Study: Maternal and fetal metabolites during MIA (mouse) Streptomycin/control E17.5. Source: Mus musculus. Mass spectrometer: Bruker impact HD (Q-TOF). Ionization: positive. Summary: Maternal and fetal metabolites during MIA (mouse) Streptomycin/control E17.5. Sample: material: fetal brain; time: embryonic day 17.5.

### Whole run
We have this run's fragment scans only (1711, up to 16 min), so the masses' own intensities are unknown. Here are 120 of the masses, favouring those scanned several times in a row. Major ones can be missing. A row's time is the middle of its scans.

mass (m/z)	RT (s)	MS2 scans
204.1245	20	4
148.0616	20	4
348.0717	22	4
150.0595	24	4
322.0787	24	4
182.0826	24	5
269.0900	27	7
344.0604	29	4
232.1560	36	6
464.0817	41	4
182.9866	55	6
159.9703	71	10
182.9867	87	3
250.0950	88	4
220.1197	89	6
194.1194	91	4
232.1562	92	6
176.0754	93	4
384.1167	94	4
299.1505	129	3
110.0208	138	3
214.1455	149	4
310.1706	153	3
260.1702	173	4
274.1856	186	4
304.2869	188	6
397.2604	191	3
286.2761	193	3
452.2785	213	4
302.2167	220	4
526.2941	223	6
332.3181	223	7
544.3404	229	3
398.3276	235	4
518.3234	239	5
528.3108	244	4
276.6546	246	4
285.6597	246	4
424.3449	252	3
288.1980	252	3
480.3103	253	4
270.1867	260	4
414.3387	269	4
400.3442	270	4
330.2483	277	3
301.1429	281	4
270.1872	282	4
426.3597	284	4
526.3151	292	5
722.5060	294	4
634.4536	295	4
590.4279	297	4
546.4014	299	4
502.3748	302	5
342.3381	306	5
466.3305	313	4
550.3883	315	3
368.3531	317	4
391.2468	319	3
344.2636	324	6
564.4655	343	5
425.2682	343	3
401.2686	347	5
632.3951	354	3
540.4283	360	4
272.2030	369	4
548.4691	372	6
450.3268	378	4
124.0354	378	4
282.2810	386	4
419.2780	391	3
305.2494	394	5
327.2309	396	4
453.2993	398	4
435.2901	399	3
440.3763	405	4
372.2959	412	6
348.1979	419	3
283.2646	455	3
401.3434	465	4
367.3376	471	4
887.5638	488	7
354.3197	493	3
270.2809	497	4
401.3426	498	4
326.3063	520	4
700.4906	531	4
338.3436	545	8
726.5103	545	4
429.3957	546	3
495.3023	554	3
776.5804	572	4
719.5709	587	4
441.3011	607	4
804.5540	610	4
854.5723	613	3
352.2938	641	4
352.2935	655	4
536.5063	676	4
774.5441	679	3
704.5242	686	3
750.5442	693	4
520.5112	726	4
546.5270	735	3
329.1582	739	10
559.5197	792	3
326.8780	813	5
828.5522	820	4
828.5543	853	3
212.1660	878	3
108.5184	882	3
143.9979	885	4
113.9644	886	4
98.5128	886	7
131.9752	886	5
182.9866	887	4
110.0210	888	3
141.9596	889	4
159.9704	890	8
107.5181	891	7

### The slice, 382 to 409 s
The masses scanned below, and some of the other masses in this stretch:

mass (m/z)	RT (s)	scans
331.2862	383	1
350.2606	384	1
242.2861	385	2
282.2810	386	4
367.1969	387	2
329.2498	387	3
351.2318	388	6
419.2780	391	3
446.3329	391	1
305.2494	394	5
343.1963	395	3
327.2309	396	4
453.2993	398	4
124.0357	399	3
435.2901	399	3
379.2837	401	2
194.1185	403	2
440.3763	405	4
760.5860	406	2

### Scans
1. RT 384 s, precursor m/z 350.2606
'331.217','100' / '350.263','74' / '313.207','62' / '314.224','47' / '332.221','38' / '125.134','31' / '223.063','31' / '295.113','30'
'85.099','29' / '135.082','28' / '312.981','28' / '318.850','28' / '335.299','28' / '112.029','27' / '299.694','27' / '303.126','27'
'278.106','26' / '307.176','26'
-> Small ions: 135.082 C9H11O+, 125.134 C9H17+.

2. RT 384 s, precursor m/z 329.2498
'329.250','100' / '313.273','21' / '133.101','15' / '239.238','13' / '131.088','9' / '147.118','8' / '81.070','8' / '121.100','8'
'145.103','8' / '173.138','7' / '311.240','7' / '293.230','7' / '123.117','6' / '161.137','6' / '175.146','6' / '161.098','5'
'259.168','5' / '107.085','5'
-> The ion is C22H33O2+.

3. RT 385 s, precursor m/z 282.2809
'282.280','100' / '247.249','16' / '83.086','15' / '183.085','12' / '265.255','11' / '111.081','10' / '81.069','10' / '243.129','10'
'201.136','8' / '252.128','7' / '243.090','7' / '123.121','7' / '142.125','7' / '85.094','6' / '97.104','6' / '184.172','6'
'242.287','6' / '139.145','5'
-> Tentative composition C18H36NO+.

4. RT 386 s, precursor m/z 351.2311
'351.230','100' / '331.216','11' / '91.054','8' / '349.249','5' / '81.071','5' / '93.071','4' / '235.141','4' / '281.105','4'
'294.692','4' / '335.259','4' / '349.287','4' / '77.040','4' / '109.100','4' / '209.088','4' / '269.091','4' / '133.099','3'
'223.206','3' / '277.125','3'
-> The ion is C22H32NaO2+. Another ion of the same compound would help confirm this.

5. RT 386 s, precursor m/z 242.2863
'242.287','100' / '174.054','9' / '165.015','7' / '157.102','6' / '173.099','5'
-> Tentative composition C16H36N+.

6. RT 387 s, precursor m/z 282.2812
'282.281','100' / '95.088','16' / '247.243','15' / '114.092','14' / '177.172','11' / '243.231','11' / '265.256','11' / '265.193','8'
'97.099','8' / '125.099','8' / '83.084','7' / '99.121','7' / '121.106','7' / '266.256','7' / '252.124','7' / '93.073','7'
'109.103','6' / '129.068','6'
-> Tentative composition C18H36NO+.

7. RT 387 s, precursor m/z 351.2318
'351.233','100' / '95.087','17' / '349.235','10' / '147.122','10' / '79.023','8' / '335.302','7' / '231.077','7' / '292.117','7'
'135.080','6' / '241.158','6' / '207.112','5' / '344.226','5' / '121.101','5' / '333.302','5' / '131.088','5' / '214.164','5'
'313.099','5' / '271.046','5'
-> The ion is C22H32NaO2+. Another ion of the same compound would help confirm this.

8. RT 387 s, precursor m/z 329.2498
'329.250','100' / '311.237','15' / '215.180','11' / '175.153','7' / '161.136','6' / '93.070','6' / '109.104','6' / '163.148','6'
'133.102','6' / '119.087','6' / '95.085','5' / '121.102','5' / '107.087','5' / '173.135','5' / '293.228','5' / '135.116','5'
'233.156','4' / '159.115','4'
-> A weak lead: FA 22:6, C22H32O2, [M+H]+.

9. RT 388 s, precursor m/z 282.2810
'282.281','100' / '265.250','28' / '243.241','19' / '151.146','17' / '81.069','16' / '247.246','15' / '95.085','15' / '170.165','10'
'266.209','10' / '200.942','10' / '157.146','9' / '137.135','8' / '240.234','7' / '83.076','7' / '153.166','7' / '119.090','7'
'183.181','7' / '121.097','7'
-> Assigned product ions: 240.234 C15H30NO+, 153.166 C11H21+, 95.085 C7H11+, 81.069 C6H9+. Tentative composition C18H36NO+.

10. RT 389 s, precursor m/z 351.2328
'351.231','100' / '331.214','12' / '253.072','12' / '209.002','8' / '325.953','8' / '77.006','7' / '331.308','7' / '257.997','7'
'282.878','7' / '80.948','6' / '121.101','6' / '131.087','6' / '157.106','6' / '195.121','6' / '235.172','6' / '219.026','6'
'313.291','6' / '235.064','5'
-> Elutes with scan 8, and the two masses fit one molecule, C22H32O2, as [M+H]+ there and [M+Na]+ here. That would make the ion C22H32NaO2+.

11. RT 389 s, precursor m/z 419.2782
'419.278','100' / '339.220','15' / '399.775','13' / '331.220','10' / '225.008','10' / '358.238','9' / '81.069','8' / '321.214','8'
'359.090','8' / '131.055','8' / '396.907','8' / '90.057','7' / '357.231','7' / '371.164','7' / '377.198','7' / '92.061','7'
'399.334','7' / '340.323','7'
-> Small ions: 90.057 C3H8NO2+.

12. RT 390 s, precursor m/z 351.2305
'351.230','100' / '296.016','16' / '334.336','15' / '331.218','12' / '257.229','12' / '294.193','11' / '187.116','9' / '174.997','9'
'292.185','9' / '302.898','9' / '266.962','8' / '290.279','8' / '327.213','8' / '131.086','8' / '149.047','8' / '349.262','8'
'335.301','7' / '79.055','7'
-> Elutes with scan 8, and the two masses fit one molecule, C22H32O2, as [M+H]+ there and [M+Na]+ here. The ion is then C22H32NaO2+.

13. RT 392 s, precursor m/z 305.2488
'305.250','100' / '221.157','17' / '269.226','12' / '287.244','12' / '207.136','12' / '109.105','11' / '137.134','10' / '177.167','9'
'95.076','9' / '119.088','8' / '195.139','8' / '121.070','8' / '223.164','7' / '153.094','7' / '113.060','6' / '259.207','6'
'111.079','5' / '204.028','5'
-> Assigned ions: 269.226 C20H29+, 259.207 C18H27O+, 195.139 C12H19O2+, 137.134 C10H17+, 113.060 C6H9O2+. The ion is C20H33O2+.

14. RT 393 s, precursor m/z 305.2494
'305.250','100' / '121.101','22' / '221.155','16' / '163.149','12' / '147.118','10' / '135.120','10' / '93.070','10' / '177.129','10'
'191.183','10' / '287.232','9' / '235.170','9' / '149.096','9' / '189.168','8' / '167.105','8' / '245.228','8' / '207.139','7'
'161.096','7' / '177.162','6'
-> The ion is C20H33O2+.

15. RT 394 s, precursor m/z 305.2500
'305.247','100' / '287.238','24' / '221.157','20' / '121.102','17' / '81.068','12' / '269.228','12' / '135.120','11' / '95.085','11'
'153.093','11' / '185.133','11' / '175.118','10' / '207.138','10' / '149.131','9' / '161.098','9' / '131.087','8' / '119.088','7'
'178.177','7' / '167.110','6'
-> Assigned ions: 287.238 C20H31O+, 269.228 C20H29+, 207.138 C13H19O2+, 153.093 C9H13O2+, 121.102 C9H13+, 95.085 C7H11+. The ion is C20H33O2+.

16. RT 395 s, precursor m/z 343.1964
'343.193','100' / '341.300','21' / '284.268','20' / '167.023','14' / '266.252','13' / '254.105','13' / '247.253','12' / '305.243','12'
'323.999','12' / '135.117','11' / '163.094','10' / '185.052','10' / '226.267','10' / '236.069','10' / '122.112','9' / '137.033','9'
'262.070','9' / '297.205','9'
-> Small ions: 135.117 C10H15+.

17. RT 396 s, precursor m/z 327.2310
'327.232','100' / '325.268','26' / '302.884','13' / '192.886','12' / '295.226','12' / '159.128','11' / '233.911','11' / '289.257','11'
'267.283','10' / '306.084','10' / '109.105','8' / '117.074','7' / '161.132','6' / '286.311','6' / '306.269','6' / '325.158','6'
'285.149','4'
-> The ion is C20H32NaO2+. Another ion of the same compound would help confirm this. Much of the strong signal is not assigned to this ion.

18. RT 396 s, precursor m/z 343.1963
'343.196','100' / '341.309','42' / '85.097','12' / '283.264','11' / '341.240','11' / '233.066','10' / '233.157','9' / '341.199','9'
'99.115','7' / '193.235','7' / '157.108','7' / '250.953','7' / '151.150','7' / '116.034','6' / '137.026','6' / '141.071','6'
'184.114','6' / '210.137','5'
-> Small ions: 151.150 C11H19+, 141.071 C11H9+, 116.034 C4H6NO3+.

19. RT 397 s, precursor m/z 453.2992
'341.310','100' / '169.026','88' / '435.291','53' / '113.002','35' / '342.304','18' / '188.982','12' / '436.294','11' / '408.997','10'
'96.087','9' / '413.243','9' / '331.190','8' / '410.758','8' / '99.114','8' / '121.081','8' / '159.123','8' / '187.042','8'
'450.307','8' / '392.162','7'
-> Tentative composition C22H46O7P+. A better scan would help confirm this.

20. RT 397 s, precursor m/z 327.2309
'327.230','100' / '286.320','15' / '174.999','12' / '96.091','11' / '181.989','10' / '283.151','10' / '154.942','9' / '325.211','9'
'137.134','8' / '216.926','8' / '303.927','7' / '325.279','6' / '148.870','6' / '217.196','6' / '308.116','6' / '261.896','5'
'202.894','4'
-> The ion is C20H32NaO2+. Another ion of the same compound would help confirm this.

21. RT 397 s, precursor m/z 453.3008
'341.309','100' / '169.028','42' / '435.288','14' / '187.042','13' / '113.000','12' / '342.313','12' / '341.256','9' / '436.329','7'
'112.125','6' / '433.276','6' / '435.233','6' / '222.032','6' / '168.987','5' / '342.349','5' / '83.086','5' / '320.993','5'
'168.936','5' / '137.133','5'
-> Tentatively CCCCCCCCCCCCCCCCCC(=O)OCC(O)COP(=O)(O)OC or a related isomer (C22H45O7P, [M+H]+). A better scan would help confirm this.

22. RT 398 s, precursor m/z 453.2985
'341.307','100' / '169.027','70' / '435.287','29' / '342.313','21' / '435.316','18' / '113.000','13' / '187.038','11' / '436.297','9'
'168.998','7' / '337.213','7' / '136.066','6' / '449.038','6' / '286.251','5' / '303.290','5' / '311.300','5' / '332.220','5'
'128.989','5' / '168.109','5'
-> Tentatively CCCCCCCCCCCCCCCCCC(=O)OCC(O)COP(=O)(O)OC or a related isomer (C22H45O7P, [M+H]+). A better scan would help confirm this.

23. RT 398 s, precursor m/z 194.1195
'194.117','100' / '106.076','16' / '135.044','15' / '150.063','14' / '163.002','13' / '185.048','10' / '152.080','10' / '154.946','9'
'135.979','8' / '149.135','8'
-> Tentative composition C11H16NO2+. A better scan would help confirm this.

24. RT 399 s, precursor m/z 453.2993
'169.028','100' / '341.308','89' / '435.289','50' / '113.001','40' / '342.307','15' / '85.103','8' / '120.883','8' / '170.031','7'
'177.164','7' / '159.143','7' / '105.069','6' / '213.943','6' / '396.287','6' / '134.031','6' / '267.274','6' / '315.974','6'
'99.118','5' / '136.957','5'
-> Tentatively CCCCCCCCCCCCCCCCCC(=O)OCC(O)COP(=O)(O)OC or a related isomer (C22H45O7P, [M+H]+). A better scan would help confirm this.

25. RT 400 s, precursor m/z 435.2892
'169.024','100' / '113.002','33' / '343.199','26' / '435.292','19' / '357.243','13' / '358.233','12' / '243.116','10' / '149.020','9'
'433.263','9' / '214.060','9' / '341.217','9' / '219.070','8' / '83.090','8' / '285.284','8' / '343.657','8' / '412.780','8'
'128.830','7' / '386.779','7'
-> Appears at about the same time as scan 21, and the two masses fit one molecule, C22H45O7P, as [M+H]+ there and [M+H-H2O]+ here. Going by this scan only: Losses from the precursor: C6H6 to 357.243.

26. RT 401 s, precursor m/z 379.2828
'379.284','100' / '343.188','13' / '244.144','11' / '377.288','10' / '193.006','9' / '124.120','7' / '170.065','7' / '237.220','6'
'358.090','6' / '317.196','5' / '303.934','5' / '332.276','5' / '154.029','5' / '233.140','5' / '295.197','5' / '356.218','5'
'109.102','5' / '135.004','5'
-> The ion is C21H40NaO4+. Another ion of the same compound would help confirm this.

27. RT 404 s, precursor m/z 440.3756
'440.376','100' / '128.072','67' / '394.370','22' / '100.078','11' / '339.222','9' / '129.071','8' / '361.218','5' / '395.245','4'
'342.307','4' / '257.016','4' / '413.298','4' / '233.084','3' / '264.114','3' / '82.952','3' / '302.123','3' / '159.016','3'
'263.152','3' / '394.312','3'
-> Tentative composition C26H50NO4+.

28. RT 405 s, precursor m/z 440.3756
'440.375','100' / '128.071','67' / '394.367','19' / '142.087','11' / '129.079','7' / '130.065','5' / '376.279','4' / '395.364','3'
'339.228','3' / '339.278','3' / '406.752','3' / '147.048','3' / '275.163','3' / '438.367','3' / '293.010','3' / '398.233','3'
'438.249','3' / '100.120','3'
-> Tentative composition C26H50NO4+.

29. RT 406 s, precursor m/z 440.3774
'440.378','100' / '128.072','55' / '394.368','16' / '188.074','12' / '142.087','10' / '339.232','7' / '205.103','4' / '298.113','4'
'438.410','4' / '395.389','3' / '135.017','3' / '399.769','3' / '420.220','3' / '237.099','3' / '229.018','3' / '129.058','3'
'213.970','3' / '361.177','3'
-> Tentative composition C26H50NO4+. A better scan would help confirm this.

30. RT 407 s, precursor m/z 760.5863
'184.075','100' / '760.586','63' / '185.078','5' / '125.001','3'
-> Ion C42H83NO8P+, likely [M+H]+ of C42H82NO8P; structure open. Likely class: Glycerophospholipids.

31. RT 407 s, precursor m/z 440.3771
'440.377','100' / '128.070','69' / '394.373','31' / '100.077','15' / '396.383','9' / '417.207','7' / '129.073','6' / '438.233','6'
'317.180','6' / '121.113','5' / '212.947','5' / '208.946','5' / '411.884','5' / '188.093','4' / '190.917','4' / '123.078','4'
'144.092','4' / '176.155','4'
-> Tentative composition C26H50NO4+. A better scan would help confirm this.

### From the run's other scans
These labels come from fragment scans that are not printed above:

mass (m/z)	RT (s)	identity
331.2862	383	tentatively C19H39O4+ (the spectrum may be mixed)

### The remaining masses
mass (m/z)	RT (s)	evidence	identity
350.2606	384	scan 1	not assigned
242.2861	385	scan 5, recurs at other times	tentatively C16H36N+ (perhaps background, or a peak's tail)
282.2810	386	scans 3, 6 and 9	tentatively C18H36NO+
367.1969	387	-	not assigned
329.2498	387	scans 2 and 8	tentatively FA 22:6, C22H32O2 [M+H]+
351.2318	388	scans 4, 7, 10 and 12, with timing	probably [M+Na]+ of the molecule that gives 329.2498 (tentatively FA 22:6)
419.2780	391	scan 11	not assigned
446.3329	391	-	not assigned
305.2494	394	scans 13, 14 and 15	probably C20H33O2+
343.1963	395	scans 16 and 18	not assigned
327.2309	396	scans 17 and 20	probably C20H32NaO2+ (the spectrum may be mixed)
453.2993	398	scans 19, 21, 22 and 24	tentatively CCCCCCCCCCCCCCCCCC(=O)OCC(O)COP(=O)(O)OC or an isomer, C22H45O7P [M+H]+
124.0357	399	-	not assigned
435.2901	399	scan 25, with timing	probably [M+H-H2O]+ of the molecule that gives 453.2993 (tentatively CCCCCCCCCCCCCCCCCC(=O)OCC(O)COP(=O)(O)OC or an isomer)
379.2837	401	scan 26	probably C21H40NaO4+
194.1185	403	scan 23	tentatively C11H16NO2+
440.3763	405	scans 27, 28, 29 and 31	tentatively C26H50NO4+
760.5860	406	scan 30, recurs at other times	probably C42H82NO8P [M+H]+ (perhaps background, or a peak's tail)

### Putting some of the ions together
- At 387 s, 2 masses probably come from one molecule, tentatively FA 22:6 (C22H32O2): 329.2498 [M+H]+ and 351.2318 [M+Na]+.
- At 398 s, 2 masses probably come from one molecule, tentatively CCCCCCCCCCCCCCCCCC(=O)OCC(O)COP(=O)(O)OC or an isomer (C22H45O7P): 453.2993 [M+H]+ and 435.2901 [M+H-H2O]+.